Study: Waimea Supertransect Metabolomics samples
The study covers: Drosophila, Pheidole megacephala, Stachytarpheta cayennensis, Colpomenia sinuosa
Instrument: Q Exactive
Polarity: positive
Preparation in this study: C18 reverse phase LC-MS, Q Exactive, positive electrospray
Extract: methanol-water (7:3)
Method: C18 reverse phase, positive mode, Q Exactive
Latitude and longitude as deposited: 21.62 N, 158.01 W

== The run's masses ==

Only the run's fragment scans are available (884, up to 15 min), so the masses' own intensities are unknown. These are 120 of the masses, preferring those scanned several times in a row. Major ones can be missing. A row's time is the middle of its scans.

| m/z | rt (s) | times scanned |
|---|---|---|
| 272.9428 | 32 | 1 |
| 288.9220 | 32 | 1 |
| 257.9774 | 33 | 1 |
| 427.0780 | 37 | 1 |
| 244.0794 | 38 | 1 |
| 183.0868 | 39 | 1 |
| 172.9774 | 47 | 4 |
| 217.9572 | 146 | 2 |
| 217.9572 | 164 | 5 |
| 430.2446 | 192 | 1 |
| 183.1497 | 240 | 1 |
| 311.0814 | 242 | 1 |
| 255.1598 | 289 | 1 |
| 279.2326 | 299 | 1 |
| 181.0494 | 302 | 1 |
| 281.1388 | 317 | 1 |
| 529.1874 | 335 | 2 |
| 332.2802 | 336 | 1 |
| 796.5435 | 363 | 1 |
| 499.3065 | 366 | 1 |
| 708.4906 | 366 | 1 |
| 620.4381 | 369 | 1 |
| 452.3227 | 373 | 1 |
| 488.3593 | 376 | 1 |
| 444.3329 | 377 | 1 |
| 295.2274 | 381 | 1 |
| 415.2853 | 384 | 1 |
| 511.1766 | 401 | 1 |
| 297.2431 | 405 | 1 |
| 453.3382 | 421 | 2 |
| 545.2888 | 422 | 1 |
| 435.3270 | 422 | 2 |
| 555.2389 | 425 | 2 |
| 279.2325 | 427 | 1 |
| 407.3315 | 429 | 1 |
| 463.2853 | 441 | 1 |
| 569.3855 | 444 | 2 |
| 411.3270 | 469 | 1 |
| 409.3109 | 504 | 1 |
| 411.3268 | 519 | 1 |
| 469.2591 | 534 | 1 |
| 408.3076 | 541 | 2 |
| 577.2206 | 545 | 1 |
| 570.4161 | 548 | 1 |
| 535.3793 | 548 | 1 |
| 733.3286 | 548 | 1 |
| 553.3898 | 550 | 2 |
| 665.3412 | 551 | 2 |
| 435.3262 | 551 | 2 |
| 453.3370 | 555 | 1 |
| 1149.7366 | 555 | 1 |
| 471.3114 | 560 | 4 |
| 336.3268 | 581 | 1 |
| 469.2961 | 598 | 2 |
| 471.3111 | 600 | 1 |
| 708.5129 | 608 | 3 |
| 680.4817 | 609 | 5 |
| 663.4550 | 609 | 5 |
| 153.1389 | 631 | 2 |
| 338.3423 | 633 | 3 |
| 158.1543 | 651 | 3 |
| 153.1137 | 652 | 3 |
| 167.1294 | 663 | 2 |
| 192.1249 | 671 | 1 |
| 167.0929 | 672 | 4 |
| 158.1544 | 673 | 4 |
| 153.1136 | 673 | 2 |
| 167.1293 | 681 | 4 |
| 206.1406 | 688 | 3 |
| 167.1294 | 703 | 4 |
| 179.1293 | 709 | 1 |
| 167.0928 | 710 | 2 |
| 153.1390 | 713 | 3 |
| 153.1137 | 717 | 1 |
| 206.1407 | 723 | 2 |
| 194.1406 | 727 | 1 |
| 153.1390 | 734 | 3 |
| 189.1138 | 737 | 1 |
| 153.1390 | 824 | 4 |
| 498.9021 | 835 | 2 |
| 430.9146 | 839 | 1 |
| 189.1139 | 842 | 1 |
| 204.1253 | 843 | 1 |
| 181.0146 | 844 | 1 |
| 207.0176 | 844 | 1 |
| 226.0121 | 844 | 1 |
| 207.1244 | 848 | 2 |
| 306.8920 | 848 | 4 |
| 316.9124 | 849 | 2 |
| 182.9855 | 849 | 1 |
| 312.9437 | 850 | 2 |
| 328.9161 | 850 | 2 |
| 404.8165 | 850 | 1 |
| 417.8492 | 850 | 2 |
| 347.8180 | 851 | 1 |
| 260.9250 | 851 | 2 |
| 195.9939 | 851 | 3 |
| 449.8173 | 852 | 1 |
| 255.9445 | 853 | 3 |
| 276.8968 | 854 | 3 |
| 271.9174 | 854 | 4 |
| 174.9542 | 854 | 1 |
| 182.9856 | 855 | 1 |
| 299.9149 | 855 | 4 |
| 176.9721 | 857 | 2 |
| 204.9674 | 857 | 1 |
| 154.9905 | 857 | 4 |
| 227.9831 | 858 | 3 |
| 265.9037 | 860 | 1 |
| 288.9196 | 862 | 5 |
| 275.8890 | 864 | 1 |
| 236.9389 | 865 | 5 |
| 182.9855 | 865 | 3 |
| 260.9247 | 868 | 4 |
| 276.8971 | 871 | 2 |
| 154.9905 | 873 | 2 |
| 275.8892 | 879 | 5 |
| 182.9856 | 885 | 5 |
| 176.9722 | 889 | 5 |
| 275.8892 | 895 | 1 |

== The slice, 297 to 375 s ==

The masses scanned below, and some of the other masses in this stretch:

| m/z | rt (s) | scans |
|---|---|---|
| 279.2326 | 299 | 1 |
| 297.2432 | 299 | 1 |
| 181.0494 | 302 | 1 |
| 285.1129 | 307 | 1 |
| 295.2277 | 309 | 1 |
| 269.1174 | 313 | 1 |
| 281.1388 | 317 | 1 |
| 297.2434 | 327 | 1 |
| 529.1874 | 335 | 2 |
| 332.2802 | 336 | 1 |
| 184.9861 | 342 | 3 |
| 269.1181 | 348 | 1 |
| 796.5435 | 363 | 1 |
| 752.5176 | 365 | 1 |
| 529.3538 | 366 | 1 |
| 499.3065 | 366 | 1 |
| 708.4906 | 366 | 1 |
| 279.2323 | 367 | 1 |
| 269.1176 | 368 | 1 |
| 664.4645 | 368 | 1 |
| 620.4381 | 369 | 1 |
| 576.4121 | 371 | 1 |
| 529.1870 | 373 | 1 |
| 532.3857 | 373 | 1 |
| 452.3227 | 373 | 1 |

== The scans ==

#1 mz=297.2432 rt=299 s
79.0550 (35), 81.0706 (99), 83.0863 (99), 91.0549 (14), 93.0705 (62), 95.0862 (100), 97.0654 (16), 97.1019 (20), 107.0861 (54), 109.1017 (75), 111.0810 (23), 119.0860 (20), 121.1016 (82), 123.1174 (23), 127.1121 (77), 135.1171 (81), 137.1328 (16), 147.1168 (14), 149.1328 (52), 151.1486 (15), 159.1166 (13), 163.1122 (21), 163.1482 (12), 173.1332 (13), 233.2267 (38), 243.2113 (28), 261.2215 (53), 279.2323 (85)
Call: Ion formula C18H33O3+; adduct and structure open.
Assigned peaks:
79.0550 C6H7+
81.0706 C6H9+
83.0863 C6H11+
91.0549 C7H7+
93.0705 C7H9+
95.0862 C7H11+
97.0654 C6H9O+
97.1019 C7H13+
107.0861 C8H11+
109.1017 C8H13+
111.0810 C7H11O+
119.0860 C9H11+
121.1016 C9H13+
123.1174 C9H15+
127.1121 C8H15O+
135.1171 C10H15+
137.1328 C10H17+
147.1168 C11H15+
149.1328 C11H17+
151.1486 C11H19+
159.1166 C12H15+
163.1122 C11H15O+
163.1482 C12H19+
233.2267 C17H29+ (CH2O2 + H2O lost)
243.2113 C18H27+ (3 H2O lost)
261.2215 C18H29O+ (2 H2O lost)
279.2323 C18H31O2+ (H2O lost)

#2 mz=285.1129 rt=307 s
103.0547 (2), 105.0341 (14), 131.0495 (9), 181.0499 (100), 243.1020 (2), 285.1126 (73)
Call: Likely formula C17H16O4 ([M+H]+, ion C17H17O4+). Class: Flavonoids.
Assigned peaks:
105.0341 C7H5O+
131.0495 C9H7O+
181.0499 C9H9O4+
285.1126 C17H17O4+ precursor

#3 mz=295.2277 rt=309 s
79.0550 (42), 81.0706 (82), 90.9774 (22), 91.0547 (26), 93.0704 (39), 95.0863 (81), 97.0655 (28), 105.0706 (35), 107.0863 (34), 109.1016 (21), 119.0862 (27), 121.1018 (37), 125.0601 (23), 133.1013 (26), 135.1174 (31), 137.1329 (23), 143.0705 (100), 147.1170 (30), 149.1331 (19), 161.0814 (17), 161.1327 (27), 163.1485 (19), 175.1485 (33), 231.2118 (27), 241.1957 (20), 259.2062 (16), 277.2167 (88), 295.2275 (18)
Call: Ion formula C18H31O3+; adduct and structure open.
Assigned peaks:
79.0550 C6H7+
81.0706 C6H9+
91.0547 C7H7+
93.0704 C7H9+
95.0863 C7H11+
97.0655 C6H9O+
105.0706 C8H9+
107.0863 C8H11+
109.1016 C8H13+
119.0862 C9H11+
121.1018 C9H13+
125.0601 C7H9O2+
133.1013 C10H13+
135.1174 C10H15+
137.1329 C10H17+
143.0705 C7H11O3+
147.1170 C11H15+
149.1331 C11H17+
161.1327 C12H17+
163.1485 C12H19+
175.1485 C13H19+
231.2118 C17H27+ (CH2O2 + H2O lost)
241.1957 C18H25+ (3 H2O lost)
259.2062 C18H27O+ (2 H2O lost)
277.2167 C18H29O2+ (H2O lost)
295.2275 C18H31O3+ precursor

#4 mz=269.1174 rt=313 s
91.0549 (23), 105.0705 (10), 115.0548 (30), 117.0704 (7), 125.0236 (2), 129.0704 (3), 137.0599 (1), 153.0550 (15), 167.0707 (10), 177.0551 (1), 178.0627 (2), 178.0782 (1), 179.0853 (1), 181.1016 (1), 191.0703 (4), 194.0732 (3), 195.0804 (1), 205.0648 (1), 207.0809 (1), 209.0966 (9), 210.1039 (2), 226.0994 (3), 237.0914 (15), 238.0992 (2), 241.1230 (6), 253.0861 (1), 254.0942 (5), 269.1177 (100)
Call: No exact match. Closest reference: Obtusaquinone, COC1=CC(=O)C(O)=CC1=CC=Cc1ccccc1 ([M+H]+ 255.1016), shifted by +14.0157 (+CH2). 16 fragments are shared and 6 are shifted. Likely C17H16O3, observed as [M+H]+. The scaffold is a hypothesis.
Assigned peaks:
91.0549 C7H7+
105.0705 C8H9+
115.0548 C9H7+
117.0704 C9H9+
129.0704 C10H9+
153.0550 C8H9O3+
167.0707 C9H11O3+
179.0853 C14H11+ (C3H6O3 lost)
181.1016 C14H13+ (C3H4O3 lost)
194.0732 C14H10O+•
195.0804 C14H11O+ (C3H6O2 lost)
205.0648 C15H9O+
207.0809 C15H11O+ (C2H6O2 lost)
209.0966 C15H13O+ (C2H4O2 lost)
237.0914 C16H13O2+ (CH4O lost)
254.0942 C16H14O3+•
269.1177 C17H17O3+ precursor

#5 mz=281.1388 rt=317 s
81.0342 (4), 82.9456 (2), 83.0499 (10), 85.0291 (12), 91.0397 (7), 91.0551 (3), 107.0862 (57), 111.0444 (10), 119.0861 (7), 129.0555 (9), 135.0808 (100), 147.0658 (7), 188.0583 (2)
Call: Ion formula C15H21O5+; adduct and structure open.
Possible structures for C15H22O6 [M+H-H2O]+ (probability):
Cc1ccc(C2OC(CO)C(O)C(C(O)CO)O2)cc1C, p=0.09
Cc1ccc(C2OCC(O)C(C(O)C(O)CO)O2)c(C)c1, p=0.05
something else, p=0.86
Assigned peaks:
81.0342 C5H5O+
83.0499 C5H7O+
85.0291 C4H5O2+
91.0397 C3H7O3+
107.0862 C8H11+
111.0444 C6H7O2+
119.0861 C9H11+
129.0555 C6H9O3+
135.0808 C9H11O+
147.0658 C6H11O4+

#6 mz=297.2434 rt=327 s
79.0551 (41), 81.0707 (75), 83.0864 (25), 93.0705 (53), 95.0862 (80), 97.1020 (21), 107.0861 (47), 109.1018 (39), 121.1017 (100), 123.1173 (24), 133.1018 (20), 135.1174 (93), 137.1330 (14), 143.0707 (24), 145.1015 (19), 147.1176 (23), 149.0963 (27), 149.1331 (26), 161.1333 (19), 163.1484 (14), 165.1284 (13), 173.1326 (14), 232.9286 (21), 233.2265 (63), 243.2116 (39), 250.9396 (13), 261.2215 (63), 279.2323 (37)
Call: Ion formula C18H33O3+; adduct and structure open.
Assigned peaks:
79.0551 C6H7+
81.0707 C6H9+
83.0864 C6H11+
93.0705 C7H9+
95.0862 C7H11+
97.1020 C7H13+
107.0861 C8H11+
109.1018 C8H13+
121.1017 C9H13+
123.1173 C9H15+
133.1018 C10H13+
135.1174 C10H15+
137.1330 C10H17+
143.0707 C7H11O3+
145.1015 C11H13+
147.1176 C11H15+
149.0963 C10H13O+
149.1331 C11H17+
161.1333 C12H17+
163.1484 C12H19+
165.1284 C11H17O+
233.2265 C17H29+ (CH2O2 + H2O lost)
243.2116 C18H27+ (3 H2O lost)
261.2215 C18H29O+ (2 H2O lost)
279.2323 C18H31O2+ (H2O lost)

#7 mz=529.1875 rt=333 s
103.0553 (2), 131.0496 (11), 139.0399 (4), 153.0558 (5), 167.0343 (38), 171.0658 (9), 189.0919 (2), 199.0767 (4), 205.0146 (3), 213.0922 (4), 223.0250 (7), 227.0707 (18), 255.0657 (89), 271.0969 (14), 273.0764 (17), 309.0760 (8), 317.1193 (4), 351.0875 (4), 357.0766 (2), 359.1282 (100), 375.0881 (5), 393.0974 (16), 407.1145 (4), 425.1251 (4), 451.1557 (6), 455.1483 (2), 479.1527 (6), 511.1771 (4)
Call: Likely formula C31H28O8 ([M+H]+, ion C31H29O8+).
Assigned peaks:
131.0496 C9H7O+
139.0399 C7H7O3+
153.0558 C8H9O3+
167.0343 C8H7O4+
171.0658 C8H11O4+
199.0767 C13H11O2+
223.0250 C10H7O6+
227.0707 C14H11O3+
255.0657 C15H11O4+
271.0969 C16H15O4+
273.0764 C15H13O5+
309.0760 C18H13O5+
359.1282 C23H19O4+
375.0881 C22H15O6+
393.0974 C22H17O7+
451.1557 C29H23O5+ (C2H6O3 lost)
479.1527 C30H23O6+

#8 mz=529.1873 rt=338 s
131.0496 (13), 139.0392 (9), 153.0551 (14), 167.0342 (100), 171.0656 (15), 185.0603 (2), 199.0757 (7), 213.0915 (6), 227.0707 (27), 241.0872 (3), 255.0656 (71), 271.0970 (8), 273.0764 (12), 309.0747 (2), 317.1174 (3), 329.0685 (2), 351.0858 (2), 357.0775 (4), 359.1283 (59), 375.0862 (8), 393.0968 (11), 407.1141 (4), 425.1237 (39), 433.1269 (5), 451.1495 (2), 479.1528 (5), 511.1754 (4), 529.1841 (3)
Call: Likely formula C31H28O8 ([M+H]+, ion C31H29O8+).
Assigned peaks:
131.0496 C9H7O+
139.0392 C7H7O3+
153.0551 C8H9O3+
167.0342 C8H7O4+
171.0656 C8H11O4+
199.0757 C13H11O2+
213.0915 C14H13O2+
227.0707 C14H11O3+
255.0656 C15H11O4+
271.0970 C16H15O4+
273.0764 C15H13O5+
359.1283 C23H19O4+
407.1141 C23H19O7+
425.1237 C23H21O8+
511.1754 C31H27O7+ (H2O lost)
529.1841 C31H29O8+ precursor

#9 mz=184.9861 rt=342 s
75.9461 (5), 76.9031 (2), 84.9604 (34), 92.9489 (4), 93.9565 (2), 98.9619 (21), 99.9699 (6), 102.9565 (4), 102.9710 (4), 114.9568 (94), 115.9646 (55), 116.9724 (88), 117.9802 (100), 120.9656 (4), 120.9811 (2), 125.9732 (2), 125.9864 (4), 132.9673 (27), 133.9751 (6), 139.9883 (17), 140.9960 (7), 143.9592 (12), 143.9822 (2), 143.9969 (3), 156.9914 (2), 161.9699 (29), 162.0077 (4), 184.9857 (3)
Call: Likely inorganic or metal-containing ion.

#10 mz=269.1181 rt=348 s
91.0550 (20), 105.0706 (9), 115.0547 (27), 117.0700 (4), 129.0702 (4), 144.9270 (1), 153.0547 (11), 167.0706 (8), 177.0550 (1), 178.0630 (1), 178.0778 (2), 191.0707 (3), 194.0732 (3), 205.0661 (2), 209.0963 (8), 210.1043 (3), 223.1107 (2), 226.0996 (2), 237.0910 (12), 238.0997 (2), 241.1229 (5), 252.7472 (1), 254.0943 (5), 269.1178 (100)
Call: Ion formula C17H17O3+; adduct and structure open.
Assigned peaks:
91.0550 C7H7+
105.0706 C8H9+
115.0547 C9H7+
117.0700 C9H9+
129.0702 C10H9+
153.0547 C8H9O3+
167.0706 C9H11O3+
177.0550 C10H9O3+ (C7H8 lost)
191.0707 C11H11O3+ (C6H6 lost)
194.0732 C14H10O+•
205.0661 C15H9O+
209.0963 C15H13O+ (C2H4O2 lost)
210.1043 C15H14O+•
237.0910 C16H13O2+ (CH4O lost)
241.1229 C16H17O2+ (CO lost)
254.0943 C16H14O3+•
269.1178 C17H17O3+ precursor

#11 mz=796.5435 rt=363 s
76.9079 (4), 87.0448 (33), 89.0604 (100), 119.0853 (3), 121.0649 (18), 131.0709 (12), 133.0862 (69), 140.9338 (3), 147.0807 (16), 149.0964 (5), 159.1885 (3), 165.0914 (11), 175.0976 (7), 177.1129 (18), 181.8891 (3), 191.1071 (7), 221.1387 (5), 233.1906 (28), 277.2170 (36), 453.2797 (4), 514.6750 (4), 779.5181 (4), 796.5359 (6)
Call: Likely formula C40H74O14 ([M+NH4]+, ion C40H78NO14+).
Possible structures for C40H74O14 [M+NH4]+ (probability):
Triton X-100.13, CC(C)(C)CC(C)(C)c1ccc(OCCOCCOCCOCCOCCOCCOCCOCCOCCOCCOCCOCCOCCO)cc1, p=0.48
CCCCCCCCc1ccc(OCCOCCOCCOCCOCCOCCOCCOCCOCCOCCOCCOCCOCCO)cc1, p=0.15
something else, p=0.37
Assigned peaks:
87.0448 C4H7O2+
89.0604 C4H9O2+
121.0649 C8H9O+
131.0709 C6H11O3+
133.0862 C6H13O3+
147.0807 C10H11O+
149.0964 C10H13O+
165.0914 C10H13O2+
175.0976 C8H15O4+
177.1129 C8H17O4+
191.1071 C12H15O2+
221.1387 C10H21O5+
233.1906 C16H25O+
277.2170 C18H29O2+
796.5359 C40H78NO14+ precursor

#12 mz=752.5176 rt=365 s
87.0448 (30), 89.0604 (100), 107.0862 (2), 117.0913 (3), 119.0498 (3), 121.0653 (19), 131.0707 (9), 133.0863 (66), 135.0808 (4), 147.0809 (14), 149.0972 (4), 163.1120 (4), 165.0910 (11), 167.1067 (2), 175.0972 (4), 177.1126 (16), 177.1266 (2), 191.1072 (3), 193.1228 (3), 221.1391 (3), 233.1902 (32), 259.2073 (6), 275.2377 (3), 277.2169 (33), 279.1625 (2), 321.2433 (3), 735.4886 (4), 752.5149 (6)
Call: [M+NH4]+ of C38H70O13; best candidate, uncertain: CC(C)(C)CC(C)(C)c1ccc(OCCOCCOCCOCCOCCOCCOCCOCCOCCOCCOCCOCCO)cc1.
Possible structures for C38H70O13 [M+NH4]+ (probability):
CC(C)(C)CC(C)(C)c1ccc(OCCOCCOCCOCCOCCOCCOCCOCCOCCOCCOCCOCCO)cc1, p=0.59
CCCCCCCCc1ccc(OCCOCCOCCOCCOCCOCCOCCOCCOCCOCCOCCOCCO)cc1, p=0.08
something else, p=0.33
Assigned peaks:
87.0448 C4H7O2+
89.0604 C4H9O2+
121.0653 C8H9O+
131.0707 C6H11O3+
133.0863 C6H13O3+
147.0809 C10H11O+
149.0972 C10H13O+
165.0910 C10H13O2+
175.0972 C8H15O4+
177.1126 C8H17O4+
233.1902 C16H25O+
259.2073 C18H27O+
277.2169 C18H29O2+
752.5149 C38H74NO13+ precursor

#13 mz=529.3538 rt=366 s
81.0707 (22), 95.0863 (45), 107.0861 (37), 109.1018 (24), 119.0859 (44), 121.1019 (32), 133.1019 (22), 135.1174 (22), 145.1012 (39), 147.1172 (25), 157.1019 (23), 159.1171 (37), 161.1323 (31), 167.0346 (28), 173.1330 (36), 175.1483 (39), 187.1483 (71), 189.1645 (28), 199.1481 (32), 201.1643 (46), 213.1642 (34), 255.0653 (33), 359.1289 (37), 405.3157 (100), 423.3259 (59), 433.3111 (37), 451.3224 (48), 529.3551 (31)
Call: Likely formula C32H48O6 ([M+H]+, ion C32H49O6+).
Assigned peaks:
81.0707 C6H9+
95.0863 C7H11+
107.0861 C8H11+
109.1018 C8H13+
119.0859 C9H11+
121.1019 C9H13+
133.1019 C10H13+
135.1174 C10H15+
145.1012 C11H13+
147.1172 C11H15+
157.1019 C12H13+
159.1171 C12H15+
161.1323 C12H17+
167.0346 C8H7O4+
173.1330 C13H17+
175.1483 C13H19+
187.1483 C14H19+
189.1645 C14H21+
199.1481 C15H19+
201.1643 C15H21+
213.1642 C16H21+
255.0653 C15H11O4+
405.3157 C29H41O+
423.3259 C29H43O2+
433.3111 C30H41O2+
451.3224 C30H43O3+ (C2H6O3 lost)
529.3551 C32H49O6+ precursor

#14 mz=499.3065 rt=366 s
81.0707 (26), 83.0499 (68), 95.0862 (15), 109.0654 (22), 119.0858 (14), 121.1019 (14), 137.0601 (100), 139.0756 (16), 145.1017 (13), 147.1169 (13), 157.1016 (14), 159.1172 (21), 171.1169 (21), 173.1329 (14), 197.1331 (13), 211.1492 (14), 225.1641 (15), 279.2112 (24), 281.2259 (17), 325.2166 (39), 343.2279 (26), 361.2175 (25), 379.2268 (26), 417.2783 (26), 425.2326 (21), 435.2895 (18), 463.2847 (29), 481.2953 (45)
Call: Ion formula C30H43O6+; adduct and structure open.
Assigned peaks:
81.0707 C6H9+
83.0499 C5H7O+
95.0862 C7H11+
109.0654 C7H9O+
119.0858 C9H11+
121.1019 C9H13+
137.0601 C8H9O2+
139.0756 C8H11O2+
145.1017 C11H13+
147.1169 C11H15+
157.1016 C12H13+
159.1172 C12H15+
171.1169 C13H15+
173.1329 C13H17+
197.1331 C15H17+
211.1492 C16H19+
225.1641 C17H21+
279.2112 C21H27+
325.2166 C22H29O2+
343.2279 C22H31O3+
425.2326 C26H33O5+ (C4H10O lost)
435.2895 C29H39O3+ (CH2O2 + H2O lost)
463.2847 C30H39O4+ (2 H2O lost)
481.2953 C30H41O5+ (H2O lost)

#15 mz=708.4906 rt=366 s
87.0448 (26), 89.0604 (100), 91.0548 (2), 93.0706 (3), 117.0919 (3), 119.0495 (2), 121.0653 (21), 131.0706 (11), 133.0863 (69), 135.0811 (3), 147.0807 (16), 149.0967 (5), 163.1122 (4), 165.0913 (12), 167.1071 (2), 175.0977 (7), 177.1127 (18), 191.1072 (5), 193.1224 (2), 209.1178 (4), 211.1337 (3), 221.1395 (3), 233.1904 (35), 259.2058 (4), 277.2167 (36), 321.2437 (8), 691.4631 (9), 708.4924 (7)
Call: [M+NH4]+ of C36H66O12; best candidate, uncertain: Octoxynol-11, CC(C)(C)CC(C)(C)c1ccc(OCCOCCOCCOCCOCCOCCOCCOCCOCCOCCOCCO)cc1.
Possible structures for C36H66O12 [M+NH4]+ (probability):
Octoxynol-11, CC(C)(C)CC(C)(C)c1ccc(OCCOCCOCCOCCOCCOCCOCCOCCOCCOCCOCCO)cc1, p=0.58
CCCCCCCCc1ccc(OCCOCCOCCOCCOCCOCCOCCOCCOCCOCCOCCO)cc1, p=0.08
something else, p=0.34
Assigned peaks:
87.0448 C4H7O2+
89.0604 C4H9O2+
121.0653 C8H9O+
131.0706 C6H11O3+
133.0863 C6H13O3+
147.0807 C10H11O+
149.0967 C10H13O+
165.0913 C10H13O2+
175.0977 C8H15O4+
177.1127 C8H17O4+
191.1072 C12H15O2+
209.1178 C12H17O3+
233.1904 C16H25O+
259.2058 C18H27O+
277.2167 C18H29O2+
321.2437 C20H33O3+
691.4631 C36H67O12+ (NH3 lost)
708.4924 C36H70NO12+ precursor

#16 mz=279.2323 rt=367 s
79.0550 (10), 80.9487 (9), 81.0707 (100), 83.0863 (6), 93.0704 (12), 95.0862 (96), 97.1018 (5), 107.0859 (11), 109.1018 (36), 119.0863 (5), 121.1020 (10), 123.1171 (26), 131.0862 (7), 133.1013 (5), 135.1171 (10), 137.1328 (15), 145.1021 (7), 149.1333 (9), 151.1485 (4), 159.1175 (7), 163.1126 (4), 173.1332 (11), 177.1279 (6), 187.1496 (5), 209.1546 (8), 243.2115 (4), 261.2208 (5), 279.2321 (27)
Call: Lipid FA 18:3 (C18H30O2, [M+H]+), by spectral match. Double-bond position and branching are not determined.
Assigned peaks:
79.0550 C6H7+
81.0707 C6H9+
83.0863 C6H11+
93.0704 C7H9+
95.0862 C7H11+
97.1018 C7H13+
107.0859 C8H11+
109.1018 C8H13+
119.0863 C9H11+
121.1020 C9H13+
123.1171 C9H15+
131.0862 C10H11+
133.1013 C10H13+
135.1171 C10H15+
137.1328 C10H17+
145.1021 C11H13+
149.1333 C11H17+
151.1485 C11H19+
163.1126 C11H15O+
177.1279 C12H17O+
209.1546 C13H21O2+ (C5H10 lost)
279.2321 C18H31O2+ precursor

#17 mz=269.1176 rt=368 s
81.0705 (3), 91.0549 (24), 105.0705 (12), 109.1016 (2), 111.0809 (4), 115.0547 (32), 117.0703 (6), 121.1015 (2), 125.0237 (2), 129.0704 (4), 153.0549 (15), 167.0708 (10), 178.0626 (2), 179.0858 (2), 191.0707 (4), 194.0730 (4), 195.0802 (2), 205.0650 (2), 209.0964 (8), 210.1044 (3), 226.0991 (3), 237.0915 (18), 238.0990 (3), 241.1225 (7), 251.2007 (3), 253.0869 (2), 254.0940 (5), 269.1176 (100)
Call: Ion formula C17H17O3+; adduct and structure open.
Assigned peaks:
81.0705 C6H9+
91.0549 C7H7+
105.0705 C8H9+
111.0809 C7H11O+
115.0547 C9H7+
117.0703 C9H9+
121.1015 C9H13+
125.0237 C6H5O3+
129.0704 C10H9+
153.0549 C8H9O3+
167.0708 C9H11O3+
179.0858 C14H11+ (C3H6O3 lost)
191.0707 C11H11O3+ (C6H6 lost)
194.0730 C14H10O+•
205.0650 C15H9O+
209.0964 C15H13O+ (C2H4O2 lost)
237.0915 C16H13O2+ (CH4O lost)
241.1225 C16H17O2+ (CO lost)
253.0869 C16H13O3+ (CH4 lost)
254.0940 C16H14O3+•
269.1176 C17H17O3+ precursor

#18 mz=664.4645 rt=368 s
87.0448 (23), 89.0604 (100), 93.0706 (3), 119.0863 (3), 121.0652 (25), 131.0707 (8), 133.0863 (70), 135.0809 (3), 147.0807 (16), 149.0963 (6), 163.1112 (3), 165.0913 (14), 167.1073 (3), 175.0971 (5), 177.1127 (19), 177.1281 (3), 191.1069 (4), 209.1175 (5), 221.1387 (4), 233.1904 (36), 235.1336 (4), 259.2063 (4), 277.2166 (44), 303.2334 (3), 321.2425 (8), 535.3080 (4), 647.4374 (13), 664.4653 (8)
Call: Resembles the [M+NH4]+ spectrum of Nonoxynol-9 (CCCCCCCCCc1ccc(OCCOCCOCCOCCOCCOCCOCCOCCOCCO)cc1, m/z 634.4525); the precursor differs by +CH2O. (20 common, 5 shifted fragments) Formula C34H62O11, [M+NH4]+. The formula is firmer than the structure.
Assigned peaks:
87.0448 C4H7O2+
89.0604 C4H9O2+
93.0706 C7H9+
119.0863 C9H11+
121.0652 C8H9O+
131.0707 C6H11O3+
133.0863 C6H13O3+
135.0809 C9H11O+
147.0807 C10H11O+
149.0963 C10H13O+
165.0913 C10H13O2+
175.0971 C8H15O4+
177.1127 C8H17O4+
191.1069 C12H15O2+
209.1175 C12H17O3+
221.1387 C10H21O5+
277.2166 C18H29O2+
303.2334 C20H31O2+
321.2425 C20H33O3+
647.4374 C34H63O11+ (NH3 lost)
664.4653 C34H66NO11+ precursor

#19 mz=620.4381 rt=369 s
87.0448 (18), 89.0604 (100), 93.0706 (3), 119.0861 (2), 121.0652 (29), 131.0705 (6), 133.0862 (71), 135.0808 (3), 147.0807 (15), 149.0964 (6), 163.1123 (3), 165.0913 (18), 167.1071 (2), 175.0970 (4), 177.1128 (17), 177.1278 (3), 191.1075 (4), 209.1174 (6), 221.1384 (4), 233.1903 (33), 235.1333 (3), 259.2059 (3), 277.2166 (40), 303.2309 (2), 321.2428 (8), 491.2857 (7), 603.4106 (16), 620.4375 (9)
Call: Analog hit: Nonoxynol-9 | CCCCCCCCCc1ccc(OCCOCCOCCOCCOCCOCCOCCOCCOCCO)cc1 | [M+NH4]+ | delta -14.0157 | -CH2. (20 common, 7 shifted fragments) So [M+NH4]+ of C32H58O10. Most simply one CH2 fewer (demethylated form or lower homolog), position undetermined. The formula is firmer than the structure.
Assigned peaks:
87.0448 C4H7O2+
89.0604 C4H9O2+
93.0706 C7H9+
119.0861 C9H11+
121.0652 C8H9O+
131.0705 C6H11O3+
133.0862 C6H13O3+
135.0808 C9H11O+
147.0807 C10H11O+
149.0964 C10H13O+
163.1123 C11H15O+
165.0913 C10H13O2+
175.0970 C8H15O4+
177.1128 C8H17O4+
191.1075 C12H15O2+
209.1174 C12H17O3+
221.1384 C10H21O5+
233.1903 C16H25O+
259.2059 C18H27O+
277.2166 C18H29O2+
321.2428 C20H33O3+
491.2857 C24H43O10+
603.4106 C32H59O10+ (NH3 lost)
620.4375 C32H62NO10+ precursor

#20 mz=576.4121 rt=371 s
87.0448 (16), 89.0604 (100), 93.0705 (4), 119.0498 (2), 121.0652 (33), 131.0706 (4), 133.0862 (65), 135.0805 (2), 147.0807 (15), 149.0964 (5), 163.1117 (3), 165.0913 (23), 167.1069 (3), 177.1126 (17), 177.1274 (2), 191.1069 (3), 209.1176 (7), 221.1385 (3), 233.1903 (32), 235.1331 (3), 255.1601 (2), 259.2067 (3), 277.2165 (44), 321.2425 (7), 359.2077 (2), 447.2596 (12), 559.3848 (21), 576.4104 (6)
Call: [M+NH4]+ of C30H54O9; best candidate, uncertain: Anapoe-X-114, CC(C)(C)CC(C)(C)c1ccc(OCCOCCOCCOCCOCCOCCOCCOCCO)cc1.
Possible structures for C30H54O9 [M+NH4]+ (probability):
Anapoe-X-114, CC(C)(C)CC(C)(C)c1ccc(OCCOCCOCCOCCOCCOCCOCCOCCO)cc1, p=0.53
CCCCCCCCc1ccc(OCCOCCOCCOCCOCCOCCOCCOCCO)cc1, p=0.11
something else, p=0.36
Assigned peaks:
87.0448 C4H7O2+
89.0604 C4H9O2+
93.0705 C7H9+
121.0652 C8H9O+
131.0706 C6H11O3+
133.0862 C6H13O3+
147.0807 C10H11O+
149.0964 C10H13O+
165.0913 C10H13O2+
177.1126 C8H17O4+
209.1176 C12H17O3+
233.1903 C16H25O+
277.2165 C18H29O2+
447.2596 C22H39O9+
559.3848 C30H55O9+ (NH3 lost)
576.4104 C30H58NO9+ precursor

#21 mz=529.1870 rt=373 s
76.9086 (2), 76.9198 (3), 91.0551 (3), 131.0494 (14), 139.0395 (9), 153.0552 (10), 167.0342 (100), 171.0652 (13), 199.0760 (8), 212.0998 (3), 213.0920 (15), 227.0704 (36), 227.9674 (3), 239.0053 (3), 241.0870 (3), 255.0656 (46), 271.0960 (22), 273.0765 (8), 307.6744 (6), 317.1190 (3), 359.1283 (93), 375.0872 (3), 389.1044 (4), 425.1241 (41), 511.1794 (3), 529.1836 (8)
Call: Likely formula C31H28O8 ([M+H]+, ion C31H29O8+).
Assigned peaks:
131.0494 C9H7O+
139.0395 C7H7O3+
153.0552 C8H9O3+
167.0342 C8H7O4+
171.0652 C8H11O4+
199.0760 C13H11O2+
213.0920 C14H13O2+
227.0704 C14H11O3+
255.0656 C15H11O4+
273.0765 C15H13O5+
359.1283 C23H19O4+
389.1044 C23H17O6+
425.1241 C23H21O8+
529.1836 C31H29O8+ precursor

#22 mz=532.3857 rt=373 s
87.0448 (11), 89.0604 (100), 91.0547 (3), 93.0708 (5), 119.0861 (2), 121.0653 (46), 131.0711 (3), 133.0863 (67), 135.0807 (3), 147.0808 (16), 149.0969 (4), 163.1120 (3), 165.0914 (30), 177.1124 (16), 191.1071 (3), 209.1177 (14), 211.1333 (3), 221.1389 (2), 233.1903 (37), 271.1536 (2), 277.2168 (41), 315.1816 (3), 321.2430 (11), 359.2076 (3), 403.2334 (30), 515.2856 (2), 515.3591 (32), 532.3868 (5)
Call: [M+NH4]+ of C28H50O8, probably CC(C)(C)CC(C)(C)c1ccc(OCCOCCOCCOCCOCCOCCOCCO)cc1.
Possible structures for C28H50O8 [M+NH4]+ (probability):
CC(C)(C)CC(C)(C)c1ccc(OCCOCCOCCOCCOCCOCCOCCO)cc1, p=0.74
something else, p=0.26
Assigned peaks:
87.0448 C4H7O2+
93.0708 C7H9+
121.0653 C8H9O+
147.0808 C10H11O+
165.0914 C10H13O2+
209.1177 C12H17O3+
233.1903 C16H25O+
277.2168 C18H29O2+
403.2334 C20H35O8+
515.3591 C28H51O8+ (NH3 lost)
532.3868 C28H54NO8+ precursor

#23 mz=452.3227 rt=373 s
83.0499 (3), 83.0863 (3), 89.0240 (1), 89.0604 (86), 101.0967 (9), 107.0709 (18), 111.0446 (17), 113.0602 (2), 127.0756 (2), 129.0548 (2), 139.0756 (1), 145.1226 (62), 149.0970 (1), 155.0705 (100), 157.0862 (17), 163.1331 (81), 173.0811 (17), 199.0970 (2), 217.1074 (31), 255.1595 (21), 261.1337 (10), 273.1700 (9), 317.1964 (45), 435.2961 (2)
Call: [M+NH4]+ of C22H42O8, probably Bis[2-(2-butoxyethoxy)ethyl] hexandioate, CCCCOCCOCCOC(=O)CCCCC(=O)OCCOCCOCCCC.
Possible structures for C22H42O8 [M+NH4]+ (probability):
Bis[2-(2-butoxyethoxy)ethyl] hexandioate, CCCCOCCOCCOC(=O)CCCCC(=O)OCCOCCOCCCC, p=0.71
bis[2-(2-butoxyethoxy)ethyl] 2-propylpropanedioate, CCCCOCCOCCOC(=O)C(CCC)C(=O)OCCOCCOCCCC, p=0.03
something else, p=0.26
Assigned peaks:
89.0604 C4H9O2+
101.0967 C6H13O+
107.0709 C4H11O3+
111.0446 C6H7O2+
145.1226 C8H17O2+
155.0705 C8H11O3+
157.0862 C8H13O3+
163.1331 C8H19O3+
173.0811 C8H13O4+
217.1074 C10H17O5+

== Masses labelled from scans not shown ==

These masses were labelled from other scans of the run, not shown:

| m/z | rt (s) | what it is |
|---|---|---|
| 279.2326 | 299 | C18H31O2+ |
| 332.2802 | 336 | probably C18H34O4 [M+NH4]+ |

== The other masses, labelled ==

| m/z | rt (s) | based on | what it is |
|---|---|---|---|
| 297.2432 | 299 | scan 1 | C18H33O3+ |
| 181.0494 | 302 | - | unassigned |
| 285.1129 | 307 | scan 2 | probably C17H16O4 [M+H]+ |
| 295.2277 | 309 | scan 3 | C18H31O3+ |
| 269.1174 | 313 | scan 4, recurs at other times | probably C17H16O3 [M+H]+ (perhaps background, or a peak's tail) |
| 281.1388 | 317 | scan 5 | C15H21O5+ |
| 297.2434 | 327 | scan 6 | C18H33O3+ |
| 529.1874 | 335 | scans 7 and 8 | probably C31H28O8 [M+H]+ |
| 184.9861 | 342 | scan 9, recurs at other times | probably an inorganic or metal-containing ion (perhaps background, or a peak's tail) |
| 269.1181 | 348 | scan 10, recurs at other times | C17H17O3+ (perhaps background, or a peak's tail) |
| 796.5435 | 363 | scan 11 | probably C40H74O14 [M+NH4]+, in a PEG-type series, so probably a contaminant |
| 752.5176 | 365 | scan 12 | tentatively CC(C)(C)CC(C)(C)c1ccc(OCCOCCOCCOCCOCCOCCOCCOCCOCCOCCOCCOCCO)cc1, C38H70O13 [M+NH4]+, usually a lab contaminant |
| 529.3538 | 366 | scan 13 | probably C32H48O6 [M+H]+ |
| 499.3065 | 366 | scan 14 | C30H43O6+ |
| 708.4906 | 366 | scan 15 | tentatively Octoxynol-11, C36H66O12 [M+NH4]+, usually a lab contaminant |
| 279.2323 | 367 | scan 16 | putatively FA 18:3, C18H30O2 [M+H]+ |
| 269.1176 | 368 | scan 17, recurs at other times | C17H17O3+ (perhaps background, or a peak's tail) |
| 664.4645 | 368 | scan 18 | probably C34H62O11 [M+NH4]+, in a PEG-type series, so probably a contaminant |
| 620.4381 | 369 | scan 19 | probably C32H58O10 [M+NH4]+, in a PEG-type series, so probably a contaminant |
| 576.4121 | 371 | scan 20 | tentatively Anapoe-X-114, C30H54O9 [M+NH4]+, usually a lab contaminant |
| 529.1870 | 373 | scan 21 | probably C31H28O8 [M+H]+ |
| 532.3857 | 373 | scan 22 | likely CC(C)(C)CC(C)(C)c1ccc(OCCOCCOCCOCCOCCOCCOCCO)cc1, C28H50O8 [M+NH4]+, usually a lab contaminant |
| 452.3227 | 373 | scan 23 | likely Bis[2-(2-butoxyethoxy)ethyl] hexandioate, C22H42O8 [M+NH4]+, usually a lab contaminant |